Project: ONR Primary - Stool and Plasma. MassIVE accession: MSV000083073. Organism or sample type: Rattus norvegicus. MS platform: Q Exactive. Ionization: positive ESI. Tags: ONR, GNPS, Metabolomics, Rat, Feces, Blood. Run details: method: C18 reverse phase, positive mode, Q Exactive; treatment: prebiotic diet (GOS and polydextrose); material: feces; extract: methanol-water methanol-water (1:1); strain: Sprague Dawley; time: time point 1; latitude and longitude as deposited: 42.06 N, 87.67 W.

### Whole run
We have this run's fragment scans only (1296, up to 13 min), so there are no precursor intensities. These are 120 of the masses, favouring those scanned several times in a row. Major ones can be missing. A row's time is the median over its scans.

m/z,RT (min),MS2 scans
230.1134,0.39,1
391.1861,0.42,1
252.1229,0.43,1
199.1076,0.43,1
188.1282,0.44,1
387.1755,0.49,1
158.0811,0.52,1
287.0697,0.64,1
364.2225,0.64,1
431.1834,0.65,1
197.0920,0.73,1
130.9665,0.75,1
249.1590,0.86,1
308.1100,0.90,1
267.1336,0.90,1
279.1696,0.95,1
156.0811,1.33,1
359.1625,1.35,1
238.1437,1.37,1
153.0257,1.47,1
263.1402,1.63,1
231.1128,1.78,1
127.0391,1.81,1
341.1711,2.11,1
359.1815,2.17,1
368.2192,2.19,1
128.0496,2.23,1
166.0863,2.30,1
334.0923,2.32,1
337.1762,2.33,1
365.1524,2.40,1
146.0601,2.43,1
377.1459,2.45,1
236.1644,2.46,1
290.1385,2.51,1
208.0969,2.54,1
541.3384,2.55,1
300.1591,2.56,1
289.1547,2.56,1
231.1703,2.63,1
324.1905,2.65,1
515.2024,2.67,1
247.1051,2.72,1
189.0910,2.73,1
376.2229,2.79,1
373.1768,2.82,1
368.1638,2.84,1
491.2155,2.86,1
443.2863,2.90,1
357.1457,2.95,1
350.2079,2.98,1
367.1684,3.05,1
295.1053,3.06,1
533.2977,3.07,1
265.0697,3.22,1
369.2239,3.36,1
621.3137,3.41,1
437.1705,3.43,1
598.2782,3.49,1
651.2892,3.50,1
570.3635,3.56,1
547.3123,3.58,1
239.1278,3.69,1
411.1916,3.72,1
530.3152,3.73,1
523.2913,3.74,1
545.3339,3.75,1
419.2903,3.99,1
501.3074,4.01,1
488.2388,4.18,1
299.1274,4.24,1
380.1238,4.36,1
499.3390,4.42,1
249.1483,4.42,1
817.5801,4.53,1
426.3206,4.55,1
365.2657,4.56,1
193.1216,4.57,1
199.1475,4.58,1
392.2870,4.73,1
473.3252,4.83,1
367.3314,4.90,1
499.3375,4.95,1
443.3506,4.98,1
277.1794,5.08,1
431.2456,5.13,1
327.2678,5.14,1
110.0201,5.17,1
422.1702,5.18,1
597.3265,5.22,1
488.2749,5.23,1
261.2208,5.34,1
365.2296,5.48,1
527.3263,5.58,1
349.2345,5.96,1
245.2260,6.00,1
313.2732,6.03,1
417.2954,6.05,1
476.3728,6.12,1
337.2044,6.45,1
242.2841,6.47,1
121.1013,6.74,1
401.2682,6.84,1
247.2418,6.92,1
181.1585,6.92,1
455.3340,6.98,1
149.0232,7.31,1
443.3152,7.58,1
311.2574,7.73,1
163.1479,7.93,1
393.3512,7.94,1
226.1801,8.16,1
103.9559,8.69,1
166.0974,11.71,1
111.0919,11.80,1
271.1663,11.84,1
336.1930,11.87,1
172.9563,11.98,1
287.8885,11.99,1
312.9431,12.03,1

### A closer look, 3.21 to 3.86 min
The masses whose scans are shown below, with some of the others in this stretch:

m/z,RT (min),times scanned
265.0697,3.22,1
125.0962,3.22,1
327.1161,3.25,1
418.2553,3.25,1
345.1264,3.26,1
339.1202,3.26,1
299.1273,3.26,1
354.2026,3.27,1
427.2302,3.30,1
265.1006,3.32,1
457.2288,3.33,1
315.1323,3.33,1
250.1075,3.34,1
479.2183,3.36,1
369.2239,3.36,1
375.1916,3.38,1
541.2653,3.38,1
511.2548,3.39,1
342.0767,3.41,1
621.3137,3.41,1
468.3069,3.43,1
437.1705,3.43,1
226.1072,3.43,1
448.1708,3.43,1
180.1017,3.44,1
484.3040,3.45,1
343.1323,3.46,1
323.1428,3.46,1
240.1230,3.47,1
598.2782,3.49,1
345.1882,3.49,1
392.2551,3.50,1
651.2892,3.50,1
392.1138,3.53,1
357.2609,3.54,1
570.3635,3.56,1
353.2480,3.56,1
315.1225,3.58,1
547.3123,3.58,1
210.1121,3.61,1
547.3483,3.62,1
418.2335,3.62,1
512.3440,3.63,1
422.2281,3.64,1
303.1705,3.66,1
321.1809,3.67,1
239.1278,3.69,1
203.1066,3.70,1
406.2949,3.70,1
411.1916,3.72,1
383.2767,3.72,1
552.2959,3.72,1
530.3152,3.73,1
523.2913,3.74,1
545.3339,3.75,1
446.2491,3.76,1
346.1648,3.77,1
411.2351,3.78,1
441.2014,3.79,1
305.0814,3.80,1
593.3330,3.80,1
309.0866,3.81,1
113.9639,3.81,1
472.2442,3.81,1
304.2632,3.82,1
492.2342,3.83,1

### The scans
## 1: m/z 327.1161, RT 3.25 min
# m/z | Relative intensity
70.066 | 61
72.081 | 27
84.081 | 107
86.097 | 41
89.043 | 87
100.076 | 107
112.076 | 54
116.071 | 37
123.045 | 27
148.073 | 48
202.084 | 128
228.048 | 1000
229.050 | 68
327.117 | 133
Fragments with one fitting formula: 112.076 C6H10NO+, 100.076 C5H10NO+, 84.081 C5H10N+, 70.066 C4H8N+. Formula candidates: C18H19N2O2S+, score 0.43; C12H20N2NaO7+, score 0.29. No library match.

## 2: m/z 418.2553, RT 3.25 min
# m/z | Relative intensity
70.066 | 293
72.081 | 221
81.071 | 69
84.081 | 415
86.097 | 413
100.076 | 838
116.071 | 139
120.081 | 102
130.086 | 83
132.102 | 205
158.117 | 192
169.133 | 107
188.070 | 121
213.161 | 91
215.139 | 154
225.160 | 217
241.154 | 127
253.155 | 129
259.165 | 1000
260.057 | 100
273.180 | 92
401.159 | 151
Tentative composition C22H37NNaO5+. Another ion of the same compound would help confirm this.
Assigned peaks:
- 158.117 = C8H16NO2+
- 132.102 = C6H14NO2+
- 130.086 = C6H12NO2+
- 120.081 = C8H10N+
- 116.071 = C5H10NO2+
- 100.076 = C5H10NO+
- 86.097 = C5H12N+
- 84.081 = C5H10N+
- 81.071 = C6H9+
- 72.081 = C4H10N+
- 70.066 = C4H8N+

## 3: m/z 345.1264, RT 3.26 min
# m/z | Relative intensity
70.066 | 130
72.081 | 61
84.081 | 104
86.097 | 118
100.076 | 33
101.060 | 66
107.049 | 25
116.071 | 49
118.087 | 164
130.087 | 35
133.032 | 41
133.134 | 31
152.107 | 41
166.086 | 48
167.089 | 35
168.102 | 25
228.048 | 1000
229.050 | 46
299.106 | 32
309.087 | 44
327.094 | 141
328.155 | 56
Formula candidates: C18H21N2O3S+, score 0.76; C12H22N2NaO8+, score 0.12. If right, neutral C18H20N2O3S, [M+H]+. Under C18H21N2O3S+: fragments: 228.048 C13H10NOS+, 166.086 C9H12NO2+, 152.107 C9H14NO+, 133.032 C5H9O2S+, 118.087 C5H12NO2+, 116.071 C5H10NO2+, 101.060 C5H9O2+, 86.097 C5H12N+, 84.081 C5H10N+, 72.081 C4H10N+, 70.066 C4H8N+. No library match.

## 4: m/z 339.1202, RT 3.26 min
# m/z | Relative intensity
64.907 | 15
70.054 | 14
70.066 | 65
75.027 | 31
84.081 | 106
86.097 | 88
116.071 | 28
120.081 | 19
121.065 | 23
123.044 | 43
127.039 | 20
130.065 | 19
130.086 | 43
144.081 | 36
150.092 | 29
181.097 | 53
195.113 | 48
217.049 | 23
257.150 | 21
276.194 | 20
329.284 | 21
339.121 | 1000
Fragments with one fitting formula: 150.092 C9H12NO+, 144.081 C10H10N+, 130.086 C6H12NO2+, 130.065 C9H8N+, 123.044 C7H7O2+, 121.065 C8H9O+, 120.081 C8H10N+, 116.071 C5H10NO2+, 86.097 C5H12N+, 84.081 C5H10N+, 70.066 C4H8N+. Formula: undetermined. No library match.

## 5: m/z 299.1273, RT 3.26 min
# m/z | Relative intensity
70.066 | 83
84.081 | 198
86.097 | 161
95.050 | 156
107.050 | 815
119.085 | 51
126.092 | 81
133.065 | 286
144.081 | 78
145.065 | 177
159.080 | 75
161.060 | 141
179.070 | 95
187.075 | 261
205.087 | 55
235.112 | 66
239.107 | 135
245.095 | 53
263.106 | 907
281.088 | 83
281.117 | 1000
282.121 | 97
Mass differences fit H2O to 281.117, 2 H2O to 263.106, C2H4O2 to 239.107. Fragments with one fitting formula: 144.081 C10H10N+, 126.092 C7H12NO+, 119.085 C9H11+, 107.050 C7H7O+, 95.050 C6H7O+, 86.097 C5H12N+, 84.081 C5H10N+, 70.066 C4H8N+. Formula: undetermined. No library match.

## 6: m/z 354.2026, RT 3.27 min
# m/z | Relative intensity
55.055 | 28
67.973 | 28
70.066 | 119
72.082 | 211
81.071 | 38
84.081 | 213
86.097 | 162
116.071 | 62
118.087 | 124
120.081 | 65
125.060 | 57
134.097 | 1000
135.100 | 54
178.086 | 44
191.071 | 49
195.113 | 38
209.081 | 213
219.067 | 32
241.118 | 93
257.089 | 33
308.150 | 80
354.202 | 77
Tentative composition C17H28N3O5+. Another ion of the same compound would help confirm this.
Assigned peaks:
- 354.202 = C17H28N3O5+ (precursor)
- 308.150 = C16H22NO5+ loss of CH6N2
- 241.118 = C11H17N2O4+
- 209.081 = C11H13O4+
- 191.071 = C11H11O3+
- 178.086 = C10H12NO2+
- 134.097 = C9H12N+
- 125.060 = C7H9O2+
- 120.081 = C8H10N+
- 118.087 = C5H12NO2+
- 116.071 = C5H10NO2+
- 86.097 = C5H12N+
- 84.081 = C5H10N+
- 72.082 = C4H10N+
- 70.066 = C4H8N+

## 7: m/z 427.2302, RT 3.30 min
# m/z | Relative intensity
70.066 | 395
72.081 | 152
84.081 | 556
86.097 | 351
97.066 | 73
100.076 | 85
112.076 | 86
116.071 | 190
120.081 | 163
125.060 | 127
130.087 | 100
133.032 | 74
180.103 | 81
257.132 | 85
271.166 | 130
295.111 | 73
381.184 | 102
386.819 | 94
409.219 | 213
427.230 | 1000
Fragments with one fitting formula: 130.087 C6H12NO2+, 125.060 C7H9O2+, 120.081 C8H10N+, 116.071 C5H10NO2+, 112.076 C6H10NO+, 100.076 C5H10NO+, 97.066 C6H9O+, 86.097 C5H12N+, 84.081 C5H10N+, 72.081 C4H10N+, 70.066 C4H8N+. Formula: undetermined. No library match.

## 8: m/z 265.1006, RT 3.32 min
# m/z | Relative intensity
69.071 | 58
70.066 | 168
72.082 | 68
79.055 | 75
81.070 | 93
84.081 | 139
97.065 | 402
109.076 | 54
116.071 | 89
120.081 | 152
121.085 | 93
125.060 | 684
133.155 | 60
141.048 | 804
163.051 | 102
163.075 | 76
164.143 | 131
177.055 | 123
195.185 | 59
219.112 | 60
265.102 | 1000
Composition C13H17N2O2S+; not identified further.
Assigned peaks:
- 265.102 = C13H17N2O2S+ (precursor)
- 219.112 = C12H15N2O2+ loss of CH2S
- 163.075 = C10H11O2+
- 163.051 = C8H7N2O2+
- 141.048 = C6H9N2S+
- 125.060 = C7H9O2+
- 120.081 = C8H10N+
- 116.071 = C5H10NO2+
- 109.076 = C6H9N2+
- 97.065 = C6H9O+
- 84.081 = C5H10N+
- 81.070 = C6H9+
- 79.055 = C6H7+
- 72.082 = C4H10N+
- 70.066 = C4H8N+
- 69.071 = C5H9+

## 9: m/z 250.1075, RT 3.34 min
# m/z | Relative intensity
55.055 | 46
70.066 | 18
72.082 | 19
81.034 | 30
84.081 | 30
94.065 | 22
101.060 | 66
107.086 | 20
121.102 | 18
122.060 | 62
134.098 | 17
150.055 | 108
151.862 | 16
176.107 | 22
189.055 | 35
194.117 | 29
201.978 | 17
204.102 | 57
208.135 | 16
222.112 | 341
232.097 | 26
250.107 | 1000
Composition C13H16NO4+; not identified further.
Assigned peaks:
- 250.107 = C13H16NO4+ (precursor)
- 232.097 = C13H14NO3+ loss of H2O
- 222.112 = C12H16NO3+ loss of CO
- 204.102 = C12H14NO2+ loss of CH2O2
- 194.117 = C11H16NO2+ loss of C2O2
- 189.055 = C11H9O3+ loss of C2H7NO
- 176.107 = C11H14NO+ loss of C2H2O3
- 150.055 = C8H8NO2+
- 134.098 = C9H12N+
- 122.060 = C7H8NO+
- 121.102 = C9H13+
- 107.086 = C8H11+
- 101.060 = C5H9O2+
- 94.065 = C6H8N+
- 84.081 = C5H10N+
- 81.034 = C5H5O+
- 72.082 = C4H10N+
- 70.066 = C4H8N+
- 55.055 = C4H7+

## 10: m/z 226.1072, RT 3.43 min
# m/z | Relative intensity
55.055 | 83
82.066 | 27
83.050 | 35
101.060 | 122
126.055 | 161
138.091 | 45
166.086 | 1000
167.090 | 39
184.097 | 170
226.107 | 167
Composition C11H16NO4+; not identified further.
Assigned peaks:
- 226.107 = C11H16NO4+ (precursor)
- 184.097 = C9H14NO3+ loss of C2H2O
- 166.086 = C9H12NO2+ loss of C2H4O2
- 138.091 = C8H12NO+ loss of C3H4O3
- 126.055 = C6H8NO2+
- 101.060 = C5H9O2+
- 55.055 = C4H7+

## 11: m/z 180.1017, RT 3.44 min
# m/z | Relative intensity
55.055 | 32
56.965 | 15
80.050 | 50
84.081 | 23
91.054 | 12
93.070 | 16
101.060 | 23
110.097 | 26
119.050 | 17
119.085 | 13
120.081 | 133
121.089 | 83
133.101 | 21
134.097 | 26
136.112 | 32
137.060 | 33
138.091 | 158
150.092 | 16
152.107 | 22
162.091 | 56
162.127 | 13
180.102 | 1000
Composition C10H14NO2+; not identified further.
Assigned peaks:
- 180.102 = C10H14NO2+ (precursor)
- 162.091 = C10H12NO+ loss of H2O
- 152.107 = C9H14NO+ loss of CO
- 150.092 = C9H12NO+ loss of CH2O
- 138.091 = C8H12NO+ loss of C2H2O
- 137.060 = C8H9O2+ loss of C2H5N
- 136.112 = C9H14N+ loss of CO2
- 134.097 = C9H12N+ loss of CH2O2
- 121.089 = C8H11N+•
- 120.081 = C8H10N+ loss of C2H4O2
- 119.085 = C9H11+ loss of CH3NO2
- 119.050 = C8H7O+ loss of C2H7NO
- 110.097 = C7H12N+ loss of C3H2O2
- 101.060 = C5H9O2+ loss of C5H5N
- 93.070 = C7H9+ loss of C3H5NO2
- 91.054 = C7H7+ loss of C3H7NO2
- 84.081 = C5H10N+ loss of C5H4O2
- 80.050 = C5H6N+
- 55.055 = C4H7+

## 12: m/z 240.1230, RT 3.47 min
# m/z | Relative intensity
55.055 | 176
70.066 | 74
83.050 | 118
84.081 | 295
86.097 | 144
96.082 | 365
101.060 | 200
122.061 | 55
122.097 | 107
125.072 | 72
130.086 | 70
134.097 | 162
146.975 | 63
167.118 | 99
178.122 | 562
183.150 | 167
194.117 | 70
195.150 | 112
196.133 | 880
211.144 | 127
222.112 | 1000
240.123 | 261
C12H18NO4+; most likely C12H17NO4 as [M+H]+. No structure assigned.
Assigned peaks:
- 240.123 = C12H18NO4+ (precursor)
- 222.112 = C12H16NO3+ loss of H2O
- 196.133 = C11H18NO2+ loss of CO2
- 178.122 = C11H16NO+ loss of CH2O3
- 134.097 = C9H12N+
- 130.086 = C6H12NO2+
- 122.097 = C8H12N+
- 122.061 = C7H8NO+
- 101.060 = C5H9O2+
- 96.082 = C6H10N+
- 86.097 = C5H12N+
- 84.081 = C5H10N+
- 83.050 = C5H7O+
- 70.066 = C4H8N+
- 55.055 = C4H7+

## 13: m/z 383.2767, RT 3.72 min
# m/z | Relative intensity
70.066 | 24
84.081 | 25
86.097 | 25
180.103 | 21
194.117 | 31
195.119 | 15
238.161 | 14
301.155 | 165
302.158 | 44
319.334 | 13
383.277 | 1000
Fragments with one fitting formula: 86.097 C5H12N+, 84.081 C5H10N+, 70.066 C4H8N+. Formula: undetermined. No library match.

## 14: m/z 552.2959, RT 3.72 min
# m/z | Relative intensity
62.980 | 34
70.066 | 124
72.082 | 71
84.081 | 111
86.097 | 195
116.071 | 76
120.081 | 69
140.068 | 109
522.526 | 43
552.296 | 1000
Fragments with one fitting formula: 120.081 C8H10N+, 116.071 C5H10NO2+, 86.097 C5H12N+, 84.081 C5H10N+, 72.082 C4H10N+, 70.066 C4H8N+. Formula candidates: C27H47NNaO7S+, score 0.27. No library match.

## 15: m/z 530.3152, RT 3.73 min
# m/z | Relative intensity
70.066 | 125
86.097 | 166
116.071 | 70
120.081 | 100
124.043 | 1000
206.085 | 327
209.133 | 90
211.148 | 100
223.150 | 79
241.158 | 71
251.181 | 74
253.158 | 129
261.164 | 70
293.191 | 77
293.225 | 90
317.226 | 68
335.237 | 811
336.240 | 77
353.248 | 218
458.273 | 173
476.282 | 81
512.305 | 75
Fragments with one fitting formula: 120.081 C8H10N+, 116.071 C5H10NO2+, 86.097 C5H12N+, 70.066 C4H8N+. Formula: undetermined. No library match.

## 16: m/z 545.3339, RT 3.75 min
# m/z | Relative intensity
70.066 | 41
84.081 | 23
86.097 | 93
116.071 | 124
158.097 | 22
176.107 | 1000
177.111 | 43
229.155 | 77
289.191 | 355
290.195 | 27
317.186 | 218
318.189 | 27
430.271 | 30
C29H45N4O6+; most likely C29H44N4O6 as [M+H]+. No structure assigned.
Assigned peaks:
- 317.186 = C18H25N2O3+
- 289.191 = C17H25N2O2+
- 229.155 = C11H21N2O3+
- 176.107 = C11H14NO+
- 116.071 = C5H10NO2+
- 86.097 = C5H12N+
- 70.066 = C4H8N+

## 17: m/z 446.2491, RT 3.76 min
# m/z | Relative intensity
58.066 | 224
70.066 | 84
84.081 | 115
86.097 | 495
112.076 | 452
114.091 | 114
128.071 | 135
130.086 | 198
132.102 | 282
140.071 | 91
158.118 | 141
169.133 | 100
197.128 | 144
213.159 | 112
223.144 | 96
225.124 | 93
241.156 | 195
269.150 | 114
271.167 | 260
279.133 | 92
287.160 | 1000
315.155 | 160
C20H36N3O8+; most likely C20H35N3O8 as [M+H]+. No structure assigned.
Assigned peaks:
- 315.155 = C14H23N2O6+
- 287.160 = C13H23N2O5+
- 271.167 = C13H23N2O4+
- 269.150 = C13H21N2O4+
- 241.156 = C12H21N2O3+
- 225.124 = C11H17N2O3+
- 223.144 = C12H19N2O2+
- 213.159 = C11H21N2O2+
- 197.128 = C10H17N2O2+
- 169.133 = C9H17N2O+
- 158.118 = C8H16NO2+
- 140.071 = C7H10NO2+
- 132.102 = C6H14NO2+
- 130.086 = C6H12NO2+
- 128.071 = C6H10NO2+
- 114.091 = C6H12NO+
- 112.076 = C6H10NO+
- 86.097 = C5H12N+
- 84.081 = C5H10N+
- 70.066 = C4H8N+
- 58.066 = C3H8N+

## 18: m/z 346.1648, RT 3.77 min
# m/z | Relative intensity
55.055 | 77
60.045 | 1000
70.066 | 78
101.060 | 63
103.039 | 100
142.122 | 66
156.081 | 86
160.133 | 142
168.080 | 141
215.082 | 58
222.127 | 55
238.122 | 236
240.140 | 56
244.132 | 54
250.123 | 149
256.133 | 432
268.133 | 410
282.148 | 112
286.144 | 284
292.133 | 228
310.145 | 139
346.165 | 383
C19H24NO5+; most likely C19H23NO5 as [M+H]+. No structure assigned.
Assigned peaks:
- 346.165 = C19H24NO5+ (precursor)
- 310.145 = C19H20NO3+ loss of 2 H2O
- 292.133 = C19H18NO2+ loss of 3 H2O
- 286.144 = C17H20NO3+ loss of C2H4O2
- 268.133 = C17H18NO2+ loss of C2H6O3
- 256.133 = C16H18NO2+ loss of C3H6O3
- 250.123 = C17H16NO+
- 240.140 = C16H18NO+
- 238.122 = C16H16NO+
- 222.127 = C16H16N+
- 168.080 = C12H10N+
- 160.133 = C8H18NO2+
- 156.081 = C11H10N+
- 142.122 = C8H16NO+
- 103.039 = C4H7O3+
- 101.060 = C5H9O2+
- 70.066 = C4H8N+
- 60.045 = C2H6NO+
- 55.055 = C4H7+

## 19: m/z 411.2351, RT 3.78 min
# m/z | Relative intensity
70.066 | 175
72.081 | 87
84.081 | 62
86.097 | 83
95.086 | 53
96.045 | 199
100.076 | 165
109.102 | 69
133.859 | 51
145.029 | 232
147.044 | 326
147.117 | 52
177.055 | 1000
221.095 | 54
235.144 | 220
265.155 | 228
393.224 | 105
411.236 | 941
Fragments with one fitting formula: 147.117 C11H15+, 109.102 C8H13+, 100.076 C5H10NO+, 96.045 C5H6NO+, 95.086 C7H11+, 86.097 C5H12N+, 84.081 C5H10N+, 72.081 C4H10N+, 70.066 C4H8N+. Formula: undetermined. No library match.

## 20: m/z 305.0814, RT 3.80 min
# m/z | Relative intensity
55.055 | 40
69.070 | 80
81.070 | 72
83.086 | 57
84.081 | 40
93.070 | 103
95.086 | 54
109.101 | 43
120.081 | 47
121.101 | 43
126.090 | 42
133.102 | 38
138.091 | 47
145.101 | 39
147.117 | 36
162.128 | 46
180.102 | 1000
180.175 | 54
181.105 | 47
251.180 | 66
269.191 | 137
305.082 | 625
Tentative composition C14H18NaO4S+. Another ion of the same compound would help confirm this.

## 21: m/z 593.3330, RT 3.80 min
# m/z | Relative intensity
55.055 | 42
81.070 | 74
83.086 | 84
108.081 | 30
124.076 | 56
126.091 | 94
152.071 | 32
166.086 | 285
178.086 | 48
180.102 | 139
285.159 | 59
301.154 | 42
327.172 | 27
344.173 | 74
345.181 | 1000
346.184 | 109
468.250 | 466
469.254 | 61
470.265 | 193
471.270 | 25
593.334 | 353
[M+H]+ of C33H44N4O6; best candidate, uncertain: Urobilinogen, CCC1=C(C)C(Cc2[nH]c(Cc3[nH]c(CC4NC(=O)C(C)=C4CC)c(C)c3CCC(=O)O)c(CCC(=O)O)c2C)NC1=O.
Structure candidates for C33H44N4O6 [M+H]+, most likely first:
- 54% Urobilinogen, CCC1=C(C)C(Cc2[nH]c(Cc3[nH]c(CC4NC(=O)C(C)=C4CC)c(C)c3CCC(=O)O)c(CCC(=O)O)c2C)NC1=O
- 46% none of these
Assigned peaks:
- 593.334 = C33H45N4O6+ (precursor)
- 470.265 = C26H36N3O5+
- 468.250 = C26H34N3O5+
- 345.181 = C19H25N2O4+
- 301.154 = C17H21N2O3+
- 285.159 = C17H21N2O2+
- 180.102 = C10H14NO2+
- 178.086 = C10H12NO2+
- 166.086 = C9H12NO2+
- 126.091 = C7H12NO+
- 124.076 = C7H10NO+
- 83.086 = C6H11+
- 81.070 = C6H9+
- 55.055 = C4H7+

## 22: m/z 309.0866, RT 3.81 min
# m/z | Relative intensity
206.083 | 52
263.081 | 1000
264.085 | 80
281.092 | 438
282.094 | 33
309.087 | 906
Likely Flazin, O=C(O)c1cc2c([nH]c3ccccc32)c(-c2ccc(CO)o2)n1 (C17H12N2O4, [M+H]+).
Structure candidates for C17H12N2O4 [M+H]+, most likely first:
- 75% Flazin, O=C(O)c1cc2c([nH]c3ccccc32)c(-c2ccc(CO)o2)n1
- 25% none of these
Assigned peaks:
- 309.087 = C17H13N2O4+ (precursor)
- 281.092 = C16H13N2O3+ loss of CO
- 263.081 = C16H11N2O2+ loss of CH2O2

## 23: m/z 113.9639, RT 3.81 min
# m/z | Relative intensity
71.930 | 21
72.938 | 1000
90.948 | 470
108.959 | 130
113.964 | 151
Reads as iron adduct ion (FeC2H4NO+).

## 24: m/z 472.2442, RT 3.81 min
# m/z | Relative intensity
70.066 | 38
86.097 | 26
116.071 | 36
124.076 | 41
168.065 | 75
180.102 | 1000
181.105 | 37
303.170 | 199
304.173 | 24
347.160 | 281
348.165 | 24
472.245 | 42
Tentative composition C25H34N3O6+. The call may need more than this one scan.
Structure candidates for C25H33N3O6 [M+H]+, most likely first:
- 12% O=C(C=Cc1ccc(O)c(O)c1)NCCCCNCCCNC(=O)CCc1ccc(O)c(O)c1
- 3% NCCCCN(CCCNC(=O)CCc1ccc(O)c(O)c1)C(=O)C=Cc1ccc(O)c(O)c1 (in silico)
- 85% none of these
Assigned peaks:
- 472.245 = C25H34N3O6+ (precursor)
- 347.160 = C18H23N2O5+
- 303.170 = C17H23N2O3+
- 180.102 = C10H14NO2+
- 168.065 = C8H10NO3+
- 124.076 = C7H10NO+

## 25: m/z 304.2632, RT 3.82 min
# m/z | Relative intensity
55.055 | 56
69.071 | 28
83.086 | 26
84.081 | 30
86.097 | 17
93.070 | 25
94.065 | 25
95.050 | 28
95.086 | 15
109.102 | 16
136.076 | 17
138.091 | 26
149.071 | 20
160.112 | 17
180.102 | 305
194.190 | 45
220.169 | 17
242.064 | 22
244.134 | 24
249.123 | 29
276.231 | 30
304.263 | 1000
Tentative composition C20H34NO+. This scan alone may not settle the call.

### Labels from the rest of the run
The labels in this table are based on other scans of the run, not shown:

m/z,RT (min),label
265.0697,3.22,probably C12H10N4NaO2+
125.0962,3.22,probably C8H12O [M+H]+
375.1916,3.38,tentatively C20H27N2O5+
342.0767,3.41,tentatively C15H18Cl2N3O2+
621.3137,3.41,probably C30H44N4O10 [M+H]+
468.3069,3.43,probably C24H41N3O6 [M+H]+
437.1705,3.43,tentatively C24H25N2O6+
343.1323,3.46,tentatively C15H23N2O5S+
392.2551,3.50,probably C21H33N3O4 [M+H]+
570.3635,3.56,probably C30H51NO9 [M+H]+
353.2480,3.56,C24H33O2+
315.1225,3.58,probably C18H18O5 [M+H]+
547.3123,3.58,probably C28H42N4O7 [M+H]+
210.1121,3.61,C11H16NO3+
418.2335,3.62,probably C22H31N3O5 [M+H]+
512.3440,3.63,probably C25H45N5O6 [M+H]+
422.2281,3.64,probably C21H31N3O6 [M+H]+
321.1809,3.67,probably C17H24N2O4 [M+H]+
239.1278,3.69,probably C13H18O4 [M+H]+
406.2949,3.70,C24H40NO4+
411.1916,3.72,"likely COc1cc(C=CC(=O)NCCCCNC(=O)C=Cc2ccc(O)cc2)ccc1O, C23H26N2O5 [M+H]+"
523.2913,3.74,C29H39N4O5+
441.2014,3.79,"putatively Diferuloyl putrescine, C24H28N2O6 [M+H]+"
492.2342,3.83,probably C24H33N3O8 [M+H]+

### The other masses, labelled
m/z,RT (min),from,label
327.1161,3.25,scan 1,unlabelled
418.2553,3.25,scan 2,tentatively C22H37NNaO5+
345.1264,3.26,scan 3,unlabelled
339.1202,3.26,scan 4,unlabelled
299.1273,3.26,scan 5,unlabelled
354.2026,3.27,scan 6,tentatively C17H28N3O5+
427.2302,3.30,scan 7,unlabelled
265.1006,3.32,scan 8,C13H17N2O2S+
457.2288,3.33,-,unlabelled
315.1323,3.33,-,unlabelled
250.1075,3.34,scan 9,C13H16NO4+
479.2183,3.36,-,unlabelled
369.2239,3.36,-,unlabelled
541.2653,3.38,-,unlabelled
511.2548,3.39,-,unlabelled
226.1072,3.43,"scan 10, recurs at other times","C11H16NO4+ (perhaps background, or a peak's tail)"
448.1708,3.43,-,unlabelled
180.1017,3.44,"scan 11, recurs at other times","C10H14NO2+ (perhaps background, or a peak's tail)"
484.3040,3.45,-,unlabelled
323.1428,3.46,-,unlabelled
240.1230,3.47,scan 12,probably C12H17NO4 [M+H]+
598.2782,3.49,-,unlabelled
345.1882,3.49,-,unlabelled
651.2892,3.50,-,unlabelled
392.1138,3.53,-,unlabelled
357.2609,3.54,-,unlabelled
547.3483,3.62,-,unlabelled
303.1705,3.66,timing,probably [M+H-H2O]+ of the molecule that gives 321.1809 (C17H24N2O4)
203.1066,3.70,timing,probably [M+H-2H2O]+ of the molecule that gives 239.1278 (C13H18O4)
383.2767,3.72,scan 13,unlabelled
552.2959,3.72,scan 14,unlabelled
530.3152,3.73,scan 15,unlabelled
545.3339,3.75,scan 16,probably C29H44N4O6 [M+H]+
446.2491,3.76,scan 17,probably C20H35N3O8 [M+H]+
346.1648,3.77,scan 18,probably C19H23NO5 [M+H]+
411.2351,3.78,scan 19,unlabelled
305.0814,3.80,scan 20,tentatively C14H18NaO4S+
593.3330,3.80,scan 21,"tentatively Urobilinogen, C33H44N4O6 [M+H]+"
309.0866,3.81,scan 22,"likely Flazin, C17H12N2O4 [M+H]+"
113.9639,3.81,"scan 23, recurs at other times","probably an iron adduct ion (perhaps background, or a peak's tail)"
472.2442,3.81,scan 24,tentatively C25H34N3O6+
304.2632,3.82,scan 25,tentatively C20H34NO+

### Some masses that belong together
- At 3.67 min, 2 masses probably come from one molecule, C17H24N2O4: 321.1809 [M+H]+ and 303.1705 [M+H-H2O]+.
- At 3.69 min, 2 masses probably come from one molecule, C13H18O4: 239.1278 [M+H]+ and 203.1066 [M+H-2H2O]+.